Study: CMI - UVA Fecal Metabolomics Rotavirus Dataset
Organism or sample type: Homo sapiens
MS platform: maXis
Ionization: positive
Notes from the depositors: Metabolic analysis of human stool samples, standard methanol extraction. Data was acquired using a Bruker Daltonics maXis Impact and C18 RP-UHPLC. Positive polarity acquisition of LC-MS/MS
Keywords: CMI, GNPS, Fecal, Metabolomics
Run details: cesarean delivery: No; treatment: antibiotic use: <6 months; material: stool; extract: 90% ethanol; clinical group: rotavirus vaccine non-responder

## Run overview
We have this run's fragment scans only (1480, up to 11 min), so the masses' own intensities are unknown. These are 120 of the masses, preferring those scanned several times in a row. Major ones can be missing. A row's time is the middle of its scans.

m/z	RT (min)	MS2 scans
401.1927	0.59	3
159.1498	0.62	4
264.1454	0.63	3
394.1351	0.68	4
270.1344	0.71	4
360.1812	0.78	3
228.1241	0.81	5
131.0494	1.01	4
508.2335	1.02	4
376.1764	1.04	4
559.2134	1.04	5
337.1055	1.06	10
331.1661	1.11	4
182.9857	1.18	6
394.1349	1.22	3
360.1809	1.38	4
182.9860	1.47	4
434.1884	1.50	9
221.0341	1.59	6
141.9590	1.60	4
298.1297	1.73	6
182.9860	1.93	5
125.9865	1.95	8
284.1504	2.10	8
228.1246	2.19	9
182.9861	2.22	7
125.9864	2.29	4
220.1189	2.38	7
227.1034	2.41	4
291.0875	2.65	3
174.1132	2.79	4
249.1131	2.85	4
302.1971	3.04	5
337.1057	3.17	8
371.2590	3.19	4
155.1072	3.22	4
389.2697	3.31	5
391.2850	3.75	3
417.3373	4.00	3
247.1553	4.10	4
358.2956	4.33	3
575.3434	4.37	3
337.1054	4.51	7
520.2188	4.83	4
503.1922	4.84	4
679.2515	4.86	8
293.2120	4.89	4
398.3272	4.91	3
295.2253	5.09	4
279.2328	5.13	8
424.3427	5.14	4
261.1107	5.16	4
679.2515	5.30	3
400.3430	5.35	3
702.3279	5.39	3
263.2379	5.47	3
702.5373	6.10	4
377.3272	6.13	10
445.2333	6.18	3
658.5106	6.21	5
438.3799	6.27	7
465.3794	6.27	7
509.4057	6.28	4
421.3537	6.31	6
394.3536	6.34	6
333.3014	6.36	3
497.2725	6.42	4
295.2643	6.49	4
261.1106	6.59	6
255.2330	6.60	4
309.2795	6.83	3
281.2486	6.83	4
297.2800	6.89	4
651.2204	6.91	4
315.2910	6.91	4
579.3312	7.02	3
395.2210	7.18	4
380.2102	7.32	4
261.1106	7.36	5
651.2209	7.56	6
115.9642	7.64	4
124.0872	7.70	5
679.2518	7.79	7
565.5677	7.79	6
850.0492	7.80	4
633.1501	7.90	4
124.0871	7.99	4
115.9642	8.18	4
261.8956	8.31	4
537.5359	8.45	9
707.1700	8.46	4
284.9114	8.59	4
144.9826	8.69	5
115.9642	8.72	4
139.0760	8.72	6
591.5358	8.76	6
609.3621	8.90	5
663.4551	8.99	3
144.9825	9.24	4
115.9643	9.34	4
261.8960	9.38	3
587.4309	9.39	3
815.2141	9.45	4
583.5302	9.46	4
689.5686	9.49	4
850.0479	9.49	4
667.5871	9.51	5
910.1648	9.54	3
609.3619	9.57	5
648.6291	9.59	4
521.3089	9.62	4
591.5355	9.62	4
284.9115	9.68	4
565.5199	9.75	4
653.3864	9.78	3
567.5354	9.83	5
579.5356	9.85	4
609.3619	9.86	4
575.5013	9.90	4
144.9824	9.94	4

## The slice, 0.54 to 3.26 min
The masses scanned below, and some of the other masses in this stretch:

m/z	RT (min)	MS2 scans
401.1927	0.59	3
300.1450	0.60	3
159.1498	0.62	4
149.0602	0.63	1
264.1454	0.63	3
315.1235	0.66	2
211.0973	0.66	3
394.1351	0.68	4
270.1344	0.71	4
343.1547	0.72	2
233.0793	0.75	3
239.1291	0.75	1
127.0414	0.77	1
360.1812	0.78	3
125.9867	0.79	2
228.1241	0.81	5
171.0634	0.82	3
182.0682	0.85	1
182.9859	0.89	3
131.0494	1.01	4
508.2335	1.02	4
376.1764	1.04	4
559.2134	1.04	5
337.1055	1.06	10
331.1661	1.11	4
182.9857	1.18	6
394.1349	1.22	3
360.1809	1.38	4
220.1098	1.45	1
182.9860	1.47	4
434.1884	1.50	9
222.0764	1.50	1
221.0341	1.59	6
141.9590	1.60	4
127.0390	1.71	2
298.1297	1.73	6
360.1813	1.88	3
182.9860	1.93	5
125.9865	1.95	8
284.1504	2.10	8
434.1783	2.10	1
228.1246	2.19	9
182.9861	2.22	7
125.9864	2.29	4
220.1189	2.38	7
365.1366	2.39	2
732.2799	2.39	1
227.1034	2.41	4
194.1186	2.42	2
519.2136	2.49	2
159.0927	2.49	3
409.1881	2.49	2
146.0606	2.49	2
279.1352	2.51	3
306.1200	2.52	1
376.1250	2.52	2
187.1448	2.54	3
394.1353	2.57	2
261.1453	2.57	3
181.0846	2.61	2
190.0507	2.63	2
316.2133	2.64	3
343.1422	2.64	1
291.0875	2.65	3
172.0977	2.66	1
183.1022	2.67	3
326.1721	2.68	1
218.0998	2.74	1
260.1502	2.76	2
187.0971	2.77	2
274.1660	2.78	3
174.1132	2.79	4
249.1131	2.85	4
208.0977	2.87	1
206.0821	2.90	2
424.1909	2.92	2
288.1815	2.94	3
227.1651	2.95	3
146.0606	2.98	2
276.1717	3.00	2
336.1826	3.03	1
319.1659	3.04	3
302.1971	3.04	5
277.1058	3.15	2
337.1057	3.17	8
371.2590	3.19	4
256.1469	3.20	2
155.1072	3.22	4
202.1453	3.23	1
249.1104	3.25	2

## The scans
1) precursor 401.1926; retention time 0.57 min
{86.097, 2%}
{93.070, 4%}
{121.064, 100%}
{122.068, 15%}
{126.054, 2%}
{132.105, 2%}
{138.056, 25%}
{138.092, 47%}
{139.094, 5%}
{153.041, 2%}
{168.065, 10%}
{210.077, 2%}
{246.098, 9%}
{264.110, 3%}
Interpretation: Small ions: 138.092 C8H12NO+, 138.056 C7H8NO2+. Ranked ion formulas (unconfirmed): C18H29N2O8+ 0.29.

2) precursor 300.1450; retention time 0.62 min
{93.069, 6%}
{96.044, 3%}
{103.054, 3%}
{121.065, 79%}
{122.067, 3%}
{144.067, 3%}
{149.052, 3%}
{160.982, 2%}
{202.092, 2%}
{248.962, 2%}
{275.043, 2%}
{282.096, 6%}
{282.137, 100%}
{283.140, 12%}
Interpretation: Ion formula probably C14H22NO6+. This scan alone may not settle the call.

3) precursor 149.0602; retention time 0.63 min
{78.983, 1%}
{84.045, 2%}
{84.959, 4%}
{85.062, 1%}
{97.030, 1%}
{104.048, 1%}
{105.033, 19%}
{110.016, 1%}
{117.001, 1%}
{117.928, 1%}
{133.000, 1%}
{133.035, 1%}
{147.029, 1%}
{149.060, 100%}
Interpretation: Composition C9H9O2+; not identified further. Possibly formed in the source. (p = 0.96).
Assigned peaks: m/z 149.060 C9H9O2+ precursor; m/z 105.033 C7H5O+ loss of C2H4O

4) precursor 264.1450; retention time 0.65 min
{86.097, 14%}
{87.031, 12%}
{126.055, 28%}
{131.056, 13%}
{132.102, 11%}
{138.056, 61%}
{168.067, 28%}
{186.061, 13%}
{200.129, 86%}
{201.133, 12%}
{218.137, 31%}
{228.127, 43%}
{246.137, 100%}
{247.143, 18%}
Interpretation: Ion formula probably C11H22NO6+. This scan alone may not settle the call.

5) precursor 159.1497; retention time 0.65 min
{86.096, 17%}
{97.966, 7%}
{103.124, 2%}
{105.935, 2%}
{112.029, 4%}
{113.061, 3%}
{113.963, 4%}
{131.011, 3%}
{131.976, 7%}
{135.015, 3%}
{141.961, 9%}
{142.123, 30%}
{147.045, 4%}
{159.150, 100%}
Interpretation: Likely formula C8H18N2O ([M+H]+, ion C8H19N2O+). (p = 0.73).
Possible structures for C8H18N2O [M+H]+ (probability): C3:0 Cadaverine, CCC(=O)NCCCCCN 0.10; CC(=O)CNCCCCCN (in silico) 0.04; not listed 0.86
Assigned peaks: m/z 159.150 C8H19N2O+ precursor; m/z 142.123 C8H16NO+ loss of NH3; m/z 103.124 C5H15N2+ loss of C3H4O; m/z 86.096 C5H12N+ loss of C3H7NO

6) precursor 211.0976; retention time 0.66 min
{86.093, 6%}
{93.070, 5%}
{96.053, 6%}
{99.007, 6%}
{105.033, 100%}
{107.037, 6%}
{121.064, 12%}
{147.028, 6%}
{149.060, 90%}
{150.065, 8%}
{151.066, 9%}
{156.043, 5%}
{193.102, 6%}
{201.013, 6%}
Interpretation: Likely formula C11H14O4 ([M+H]+, ion C11H15O4+). (p = 0.82). Class: Benzene and substituted derivatives.
Possible structures for C11H14O4 [M+H]+ (probability): 2-(2-Hydroxyethoxy)ethyl benzoate, O=C(OCCOCCO)c1ccccc1 0.39; 2-(methoxymethoxy)ethyl benzoate, COCOCCOC(=O)c1ccccc1 0.06; not listed 0.55
Assigned peaks: m/z 149.060 C9H9O2+ loss of C2H6O2; m/z 121.064 C8H9O+ loss of C3H6O3; m/z 105.033 C7H5O+; m/z 93.070 C7H9+

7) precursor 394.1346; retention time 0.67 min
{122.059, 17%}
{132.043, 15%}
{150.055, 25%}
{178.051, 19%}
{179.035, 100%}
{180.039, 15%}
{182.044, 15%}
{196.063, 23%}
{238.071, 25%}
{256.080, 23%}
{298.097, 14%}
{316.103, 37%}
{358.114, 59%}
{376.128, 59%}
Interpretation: Composition C15H24NO11+; not identified further. This scan alone may not settle the call.

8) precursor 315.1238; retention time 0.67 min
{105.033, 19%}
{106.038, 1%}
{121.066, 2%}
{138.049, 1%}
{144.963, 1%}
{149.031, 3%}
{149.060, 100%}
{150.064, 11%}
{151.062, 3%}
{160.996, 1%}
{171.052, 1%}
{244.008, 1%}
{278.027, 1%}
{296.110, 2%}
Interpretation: Likely formula C18H18O5 ([M+H]+, ion C18H19O5+). This scan alone may not settle the call. (p = 0.78).
Possible structures for C18H18O5 [M+H]+ (probability): Diethylene glycol dibenzoate, O=C(OCCOCCOC(=O)c1ccccc1)c1ccccc1 0.31; not listed 0.69
Assigned peaks: m/z 149.060 C9H9O2+; m/z 105.033 C7H5O+

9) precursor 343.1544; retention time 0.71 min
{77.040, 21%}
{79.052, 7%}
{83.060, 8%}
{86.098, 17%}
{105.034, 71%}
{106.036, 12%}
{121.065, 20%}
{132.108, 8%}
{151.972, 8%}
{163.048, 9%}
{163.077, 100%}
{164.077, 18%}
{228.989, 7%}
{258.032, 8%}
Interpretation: Small ions: 121.065 C8H9O+, 83.060 C4H7N2+.

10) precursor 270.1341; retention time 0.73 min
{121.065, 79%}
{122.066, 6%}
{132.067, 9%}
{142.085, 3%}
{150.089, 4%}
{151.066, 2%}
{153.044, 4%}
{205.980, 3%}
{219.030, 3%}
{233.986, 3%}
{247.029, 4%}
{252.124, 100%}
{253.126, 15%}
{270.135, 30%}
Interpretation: Composition C13H20NO5+; not identified further. This scan alone may not settle the call.

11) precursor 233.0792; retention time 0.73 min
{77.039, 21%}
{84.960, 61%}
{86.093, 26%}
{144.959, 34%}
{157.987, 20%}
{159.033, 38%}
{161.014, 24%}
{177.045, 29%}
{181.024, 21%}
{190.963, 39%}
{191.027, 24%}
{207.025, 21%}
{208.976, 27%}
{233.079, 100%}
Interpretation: Composition C11H14NaO4+; not identified further. This ion alone may not settle the call. Much of the strong signal is not assigned to this ion.

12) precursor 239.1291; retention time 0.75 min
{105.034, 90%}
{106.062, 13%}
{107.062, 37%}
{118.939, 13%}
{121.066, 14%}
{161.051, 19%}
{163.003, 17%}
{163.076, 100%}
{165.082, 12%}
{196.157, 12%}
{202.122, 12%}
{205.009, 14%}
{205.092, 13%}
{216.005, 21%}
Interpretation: Likely formula C13H18O4 ([M+H]+, ion C13H19O4+). This scan alone may not settle the call. (p = 0.82).
Possible structures for C13H18O4 [M+H]+ (probability): 1-(2-hydroxypropoxy)propan-2-yl benzoate, CC(O)COCC(C)OC(=O)c1ccccc1 0.28; 1-(1-hydroxypropan-2-yloxy)propan-2-yl benzoate, CC(CO)OCC(C)OC(=O)c1ccccc1 0.03; not listed 0.69
Assigned peaks: m/z 163.076 C10H11O2+ loss of C3H8O2; m/z 121.066 C8H9O+; m/z 105.034 C7H5O+

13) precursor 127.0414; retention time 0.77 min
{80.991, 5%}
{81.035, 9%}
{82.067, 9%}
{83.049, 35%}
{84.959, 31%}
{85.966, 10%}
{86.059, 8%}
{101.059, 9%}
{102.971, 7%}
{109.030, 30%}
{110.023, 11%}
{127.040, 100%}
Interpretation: Mass differences fit H2O to 109.030, CH2O2 to 81.035.

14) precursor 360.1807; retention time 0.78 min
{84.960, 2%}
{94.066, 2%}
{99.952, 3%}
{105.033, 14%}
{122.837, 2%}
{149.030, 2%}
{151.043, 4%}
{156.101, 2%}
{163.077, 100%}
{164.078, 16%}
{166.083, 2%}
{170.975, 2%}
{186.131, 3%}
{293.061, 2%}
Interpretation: Composition C20H26NO5+; not identified further. This scan alone may not settle the call.

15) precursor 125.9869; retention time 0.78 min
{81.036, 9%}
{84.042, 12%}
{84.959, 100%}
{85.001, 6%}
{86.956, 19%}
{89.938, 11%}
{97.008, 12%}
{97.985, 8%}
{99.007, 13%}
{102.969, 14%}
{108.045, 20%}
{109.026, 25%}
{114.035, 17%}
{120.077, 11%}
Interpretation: Likely inorganic or metal-containing ion. This scan alone may not settle the call. (p = 0.78)

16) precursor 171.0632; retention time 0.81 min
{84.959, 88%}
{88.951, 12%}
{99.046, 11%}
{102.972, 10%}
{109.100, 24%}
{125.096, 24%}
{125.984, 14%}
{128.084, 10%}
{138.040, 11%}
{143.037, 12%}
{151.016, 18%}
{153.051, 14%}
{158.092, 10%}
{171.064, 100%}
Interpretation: Ion formula probably C6H12NaO4+. This ion alone may not settle the call. Much of the strong signal is not assigned to this ion.

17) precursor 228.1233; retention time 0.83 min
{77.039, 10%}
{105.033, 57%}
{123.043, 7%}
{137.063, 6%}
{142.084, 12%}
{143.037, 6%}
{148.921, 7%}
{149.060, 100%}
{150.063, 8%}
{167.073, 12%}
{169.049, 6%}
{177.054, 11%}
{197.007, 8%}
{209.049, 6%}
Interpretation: Ion formula probably C11H18NO4+. (p = 0.55).
Assigned peaks: m/z 169.049 C8H9O4+ loss of C3H9N; m/z 149.060 C9H9O2+; m/z 123.043 C7H7O2+; m/z 105.033 C7H5O+; m/z 77.039 C6H5+

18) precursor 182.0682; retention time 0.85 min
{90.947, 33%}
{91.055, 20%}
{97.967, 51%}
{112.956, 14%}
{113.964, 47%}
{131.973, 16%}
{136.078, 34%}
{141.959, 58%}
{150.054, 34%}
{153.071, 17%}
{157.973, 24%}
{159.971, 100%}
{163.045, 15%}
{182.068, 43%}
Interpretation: Ion formula probably C6H8N5O2+. The call may need more than this one scan. Much of the strong signal is not assigned to this ion.

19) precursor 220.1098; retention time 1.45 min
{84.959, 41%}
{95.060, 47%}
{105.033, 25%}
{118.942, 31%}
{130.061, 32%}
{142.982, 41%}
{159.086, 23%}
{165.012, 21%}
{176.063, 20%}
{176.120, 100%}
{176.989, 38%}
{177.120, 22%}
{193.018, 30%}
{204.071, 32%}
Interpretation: Mass differences fit CO2 to 176.120.

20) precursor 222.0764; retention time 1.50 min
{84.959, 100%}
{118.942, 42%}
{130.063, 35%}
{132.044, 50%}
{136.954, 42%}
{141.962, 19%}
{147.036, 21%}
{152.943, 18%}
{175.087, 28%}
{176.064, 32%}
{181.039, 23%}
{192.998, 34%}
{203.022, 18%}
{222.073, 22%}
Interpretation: Not annotated.

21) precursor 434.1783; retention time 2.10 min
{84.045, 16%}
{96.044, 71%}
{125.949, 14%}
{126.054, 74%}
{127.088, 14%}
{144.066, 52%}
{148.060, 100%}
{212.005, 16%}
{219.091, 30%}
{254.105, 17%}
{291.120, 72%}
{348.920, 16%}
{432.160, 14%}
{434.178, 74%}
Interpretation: Small ions: 96.044 C5H6NO+, 84.045 C4H6NO+. Possible markers: 84.045 (glutamate or glutamine fragment).

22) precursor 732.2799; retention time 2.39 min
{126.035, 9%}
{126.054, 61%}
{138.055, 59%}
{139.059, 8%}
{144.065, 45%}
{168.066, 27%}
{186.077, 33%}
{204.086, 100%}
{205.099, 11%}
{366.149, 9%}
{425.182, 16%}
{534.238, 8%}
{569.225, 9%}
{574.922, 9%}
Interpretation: Small ions: 144.065 C6H10NO3+, 138.055 C7H8NO2+.

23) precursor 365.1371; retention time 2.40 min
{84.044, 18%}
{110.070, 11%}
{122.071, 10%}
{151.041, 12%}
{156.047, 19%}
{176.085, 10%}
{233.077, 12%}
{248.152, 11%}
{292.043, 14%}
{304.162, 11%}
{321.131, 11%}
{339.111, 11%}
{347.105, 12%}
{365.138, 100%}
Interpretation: Ion formula probably C20H22NaO5+. This scan alone may not settle the call.

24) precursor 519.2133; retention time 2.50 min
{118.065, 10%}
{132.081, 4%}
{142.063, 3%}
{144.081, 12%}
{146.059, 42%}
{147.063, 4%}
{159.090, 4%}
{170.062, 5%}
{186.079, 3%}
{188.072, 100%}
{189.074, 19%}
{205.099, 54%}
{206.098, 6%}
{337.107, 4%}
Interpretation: Small ions: 144.081 C10H10N+, 118.065 C8H8N+.

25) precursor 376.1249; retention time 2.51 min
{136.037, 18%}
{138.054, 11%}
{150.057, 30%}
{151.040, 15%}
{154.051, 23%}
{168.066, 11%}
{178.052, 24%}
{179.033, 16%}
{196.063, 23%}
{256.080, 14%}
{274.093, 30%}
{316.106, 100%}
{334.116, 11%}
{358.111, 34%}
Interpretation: Ion formula probably C15H22NO10+.

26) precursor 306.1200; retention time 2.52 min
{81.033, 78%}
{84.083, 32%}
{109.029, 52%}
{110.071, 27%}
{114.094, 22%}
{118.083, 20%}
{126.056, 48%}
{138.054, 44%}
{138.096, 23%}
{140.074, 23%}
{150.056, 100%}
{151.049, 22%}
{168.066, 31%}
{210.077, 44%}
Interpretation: Mass differences fit C6H12O6 to 126.056. Small ions: 168.066 C8H10NO3+, 126.056 C6H8NO2+, 110.071 C5H8N3+, 109.029 C6H5O2+. Possible markers: 110.071 (histidine immonium).

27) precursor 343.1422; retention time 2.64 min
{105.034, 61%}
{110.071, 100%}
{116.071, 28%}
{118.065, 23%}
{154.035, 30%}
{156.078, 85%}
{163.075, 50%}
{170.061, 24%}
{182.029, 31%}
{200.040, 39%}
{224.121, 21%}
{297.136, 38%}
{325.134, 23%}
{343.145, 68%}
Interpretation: Mass differences fit CH2O2 to 297.136. Small ions: 118.065 C8H8N+, 116.071 C5H10NO2+, 110.071 C5H8N3+. Possible markers: 110.071 (histidine immonium).

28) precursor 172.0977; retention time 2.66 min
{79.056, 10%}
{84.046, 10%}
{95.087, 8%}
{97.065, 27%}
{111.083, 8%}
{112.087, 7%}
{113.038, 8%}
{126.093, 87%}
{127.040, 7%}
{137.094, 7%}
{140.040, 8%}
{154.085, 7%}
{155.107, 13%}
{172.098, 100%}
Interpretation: Ion formula probably C8H14NO3+.

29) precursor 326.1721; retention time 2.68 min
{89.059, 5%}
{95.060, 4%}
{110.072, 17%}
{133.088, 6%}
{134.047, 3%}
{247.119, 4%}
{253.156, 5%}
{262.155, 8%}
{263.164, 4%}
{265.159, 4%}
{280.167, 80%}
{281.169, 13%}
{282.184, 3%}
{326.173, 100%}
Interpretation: Likely formula C15H23N3O5 ([M+H]+, ion C15H24N3O5+). (p = 0.79). Class: Carboxylic acids and derivatives.
Possible structures for C15H23N3O5 [M+H]+ (probability): O=C(O)CCCCCCCC(=O)NC(Cc1cnc[nH]1)C(=O)O (in silico) 0.20; not listed 0.80
Assigned peaks: m/z 326.173 C15H24N3O5+ precursor; m/z 280.167 C14H22N3O3+ loss of CH2O2; m/z 262.155 C14H20N3O2+ loss of CH2O2 + H2O; m/z 253.156 C13H21N2O3+ loss of C2H3NO2; m/z 110.072 C5H8N3+; m/z 95.060 C5H7N2+; m/z 89.059 C4H9O2+

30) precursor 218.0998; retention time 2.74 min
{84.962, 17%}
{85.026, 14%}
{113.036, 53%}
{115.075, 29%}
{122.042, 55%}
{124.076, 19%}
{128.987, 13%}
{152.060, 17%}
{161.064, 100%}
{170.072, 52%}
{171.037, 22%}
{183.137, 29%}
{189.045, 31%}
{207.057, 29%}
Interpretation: Unknown.

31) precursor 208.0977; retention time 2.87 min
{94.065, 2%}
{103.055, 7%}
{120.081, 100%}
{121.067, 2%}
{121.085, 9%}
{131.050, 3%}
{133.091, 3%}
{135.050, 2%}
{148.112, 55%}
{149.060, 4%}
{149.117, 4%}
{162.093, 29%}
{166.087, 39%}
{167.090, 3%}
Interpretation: [M+H]+ of C11H13NO3, probably N-acetylphenylalanine, CC(=O)NC(Cc1ccccc1)C(=O)O. (p = 0.78).
Possible structures for C11H13NO3 [M+H]+ (probability): N-acetylphenylalanine, CC(=O)NC(Cc1ccccc1)C(=O)O 0.78; 4-benzyl-2-(hydroxymethyl)-1,3-oxazolidin-5-one, O=C1OC(CO)NC1Cc1ccccc1 0.04; not listed 0.18
Assigned peaks: m/z 166.087 C9H12NO2+ loss of C2H2O; m/z 120.081 C8H10N+ phenylalanine immonium; m/z 103.055 C8H7+

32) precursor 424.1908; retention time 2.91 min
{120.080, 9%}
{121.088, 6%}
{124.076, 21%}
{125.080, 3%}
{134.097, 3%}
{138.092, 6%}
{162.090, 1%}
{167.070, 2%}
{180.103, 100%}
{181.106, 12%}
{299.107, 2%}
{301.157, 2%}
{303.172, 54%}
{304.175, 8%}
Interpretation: Small ions: 138.092 C8H12NO+, 124.076 C7H10NO+, 120.080 C8H10N+.

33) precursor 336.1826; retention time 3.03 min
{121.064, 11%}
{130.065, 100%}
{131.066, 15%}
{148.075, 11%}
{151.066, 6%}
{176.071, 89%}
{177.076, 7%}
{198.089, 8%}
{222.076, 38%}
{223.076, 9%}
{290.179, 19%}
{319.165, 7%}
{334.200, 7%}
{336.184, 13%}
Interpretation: Likely formula C18H25NO5 ([M+H]+, ion C18H26NO5+). (p = 0.78).
Possible structures for C18H25NO5 [M+H]+ (probability): CCCCCC(=O)CC(NC(Cc1ccccc1)C(=O)O)C(=O)O (in silico) 0.13; not listed 0.87
Assigned peaks: m/z 336.184 C18H26NO5+ precursor; m/z 223.076 C15H11O2+; m/z 222.076 C11H12NO4+; m/z 176.071 C10H10NO2+; m/z 148.075 C9H10NO+; m/z 130.065 C9H8N+; m/z 121.064 C8H9O+

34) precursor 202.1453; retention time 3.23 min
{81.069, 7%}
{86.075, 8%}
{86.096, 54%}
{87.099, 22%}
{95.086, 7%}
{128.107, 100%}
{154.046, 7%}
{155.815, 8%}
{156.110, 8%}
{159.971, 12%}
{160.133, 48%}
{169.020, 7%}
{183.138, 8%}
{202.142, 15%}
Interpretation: Mass differences fit C2H2O to 160.133. Small ions: 160.133 C8H18NO2+, 95.086 C7H11+, 86.096 C5H12N+, 81.069 C6H9+. Possible markers: 86.096 (leucine or isoleucine immonium).

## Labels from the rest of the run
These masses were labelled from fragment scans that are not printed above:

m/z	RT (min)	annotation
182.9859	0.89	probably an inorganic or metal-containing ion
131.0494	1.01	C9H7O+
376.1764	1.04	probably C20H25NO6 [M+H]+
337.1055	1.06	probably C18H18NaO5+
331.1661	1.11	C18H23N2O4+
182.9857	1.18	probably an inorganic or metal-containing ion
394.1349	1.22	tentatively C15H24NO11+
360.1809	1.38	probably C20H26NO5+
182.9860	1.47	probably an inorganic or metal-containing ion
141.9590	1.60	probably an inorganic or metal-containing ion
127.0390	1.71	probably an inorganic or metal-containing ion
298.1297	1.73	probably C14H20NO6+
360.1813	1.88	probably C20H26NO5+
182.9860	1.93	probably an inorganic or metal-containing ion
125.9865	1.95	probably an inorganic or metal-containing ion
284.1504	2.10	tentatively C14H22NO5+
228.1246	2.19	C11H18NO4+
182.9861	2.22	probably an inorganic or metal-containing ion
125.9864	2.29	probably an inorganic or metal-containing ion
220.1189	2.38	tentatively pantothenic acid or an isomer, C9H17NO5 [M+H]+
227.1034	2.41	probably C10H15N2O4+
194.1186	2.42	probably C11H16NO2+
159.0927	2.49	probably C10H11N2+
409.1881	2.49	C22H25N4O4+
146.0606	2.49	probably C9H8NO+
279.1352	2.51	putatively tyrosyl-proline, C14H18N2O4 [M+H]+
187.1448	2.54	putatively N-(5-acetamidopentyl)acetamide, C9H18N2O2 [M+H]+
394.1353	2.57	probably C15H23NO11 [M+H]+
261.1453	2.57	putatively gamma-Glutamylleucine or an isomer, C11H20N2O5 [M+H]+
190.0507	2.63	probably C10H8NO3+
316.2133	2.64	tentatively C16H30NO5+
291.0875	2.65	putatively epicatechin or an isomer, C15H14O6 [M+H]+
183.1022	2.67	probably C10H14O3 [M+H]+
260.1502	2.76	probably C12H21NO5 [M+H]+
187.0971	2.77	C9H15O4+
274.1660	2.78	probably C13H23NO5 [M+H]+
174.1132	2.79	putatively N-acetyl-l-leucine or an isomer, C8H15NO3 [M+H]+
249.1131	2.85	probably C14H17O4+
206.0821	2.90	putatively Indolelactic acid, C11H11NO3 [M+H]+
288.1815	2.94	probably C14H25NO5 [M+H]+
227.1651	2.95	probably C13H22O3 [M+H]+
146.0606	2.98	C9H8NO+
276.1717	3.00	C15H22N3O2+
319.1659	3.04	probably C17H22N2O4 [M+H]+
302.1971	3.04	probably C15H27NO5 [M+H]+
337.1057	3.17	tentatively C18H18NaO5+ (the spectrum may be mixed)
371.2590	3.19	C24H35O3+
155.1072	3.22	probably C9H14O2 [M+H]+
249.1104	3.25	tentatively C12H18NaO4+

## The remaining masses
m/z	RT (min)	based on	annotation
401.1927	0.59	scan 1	unknown
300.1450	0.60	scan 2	tentatively C14H22NO6+
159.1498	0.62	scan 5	probably C8H18N2O [M+H]+
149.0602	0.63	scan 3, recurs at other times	C9H9O2+ (perhaps background, or a peak's tail)
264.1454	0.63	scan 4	tentatively C11H22NO6+
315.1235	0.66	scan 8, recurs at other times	probably C18H18O5 [M+H]+ (perhaps background, or a peak's tail)
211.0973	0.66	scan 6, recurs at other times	probably C11H14O4 [M+H]+ (perhaps background, or a peak's tail)
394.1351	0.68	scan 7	probably C15H24NO11+
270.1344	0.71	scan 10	probably C13H20NO5+
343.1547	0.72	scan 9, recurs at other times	unknown (perhaps background, or a peak's tail)
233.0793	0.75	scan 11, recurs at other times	probably C11H14NaO4+ (the spectrum may be mixed) (perhaps background, or a peak's tail)
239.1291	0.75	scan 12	probably C13H18O4 [M+H]+
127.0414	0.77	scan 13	unknown
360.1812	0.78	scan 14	probably C20H26NO5+
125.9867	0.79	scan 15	probably an inorganic or metal-containing ion
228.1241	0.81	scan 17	tentatively C11H18NO4+
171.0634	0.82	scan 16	tentatively C6H12NaO4+ (the spectrum may be mixed)
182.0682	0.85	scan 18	tentatively C6H8N5O2+ (the spectrum may be mixed)
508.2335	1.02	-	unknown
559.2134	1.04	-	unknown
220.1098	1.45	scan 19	unknown
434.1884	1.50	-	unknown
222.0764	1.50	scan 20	unknown
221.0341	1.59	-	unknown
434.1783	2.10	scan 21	unknown
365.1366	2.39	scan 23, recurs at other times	tentatively C20H22NaO5+ (perhaps background, or a peak's tail)
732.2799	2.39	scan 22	unknown
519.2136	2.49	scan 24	unknown
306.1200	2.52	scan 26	unknown
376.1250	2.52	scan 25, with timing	probably [M+H-H2O]+ of the molecule that gives 394.1353 (C15H23NO11)
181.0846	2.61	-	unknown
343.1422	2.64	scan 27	unknown
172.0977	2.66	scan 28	tentatively C8H14NO3+
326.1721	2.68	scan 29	probably C15H23N3O5 [M+H]+
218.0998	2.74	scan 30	unknown
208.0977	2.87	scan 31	likely N-acetylphenylalanine, C11H13NO3 [M+H]+
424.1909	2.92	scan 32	unknown
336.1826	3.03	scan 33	probably C18H25NO5 [M+H]+
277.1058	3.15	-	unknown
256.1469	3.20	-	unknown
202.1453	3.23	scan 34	unknown

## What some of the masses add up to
- At 2.57 min, 2 masses probably come from one molecule, C15H23NO11: 394.1353 [M+H]+ and 376.1250 [M+H-H2O]+.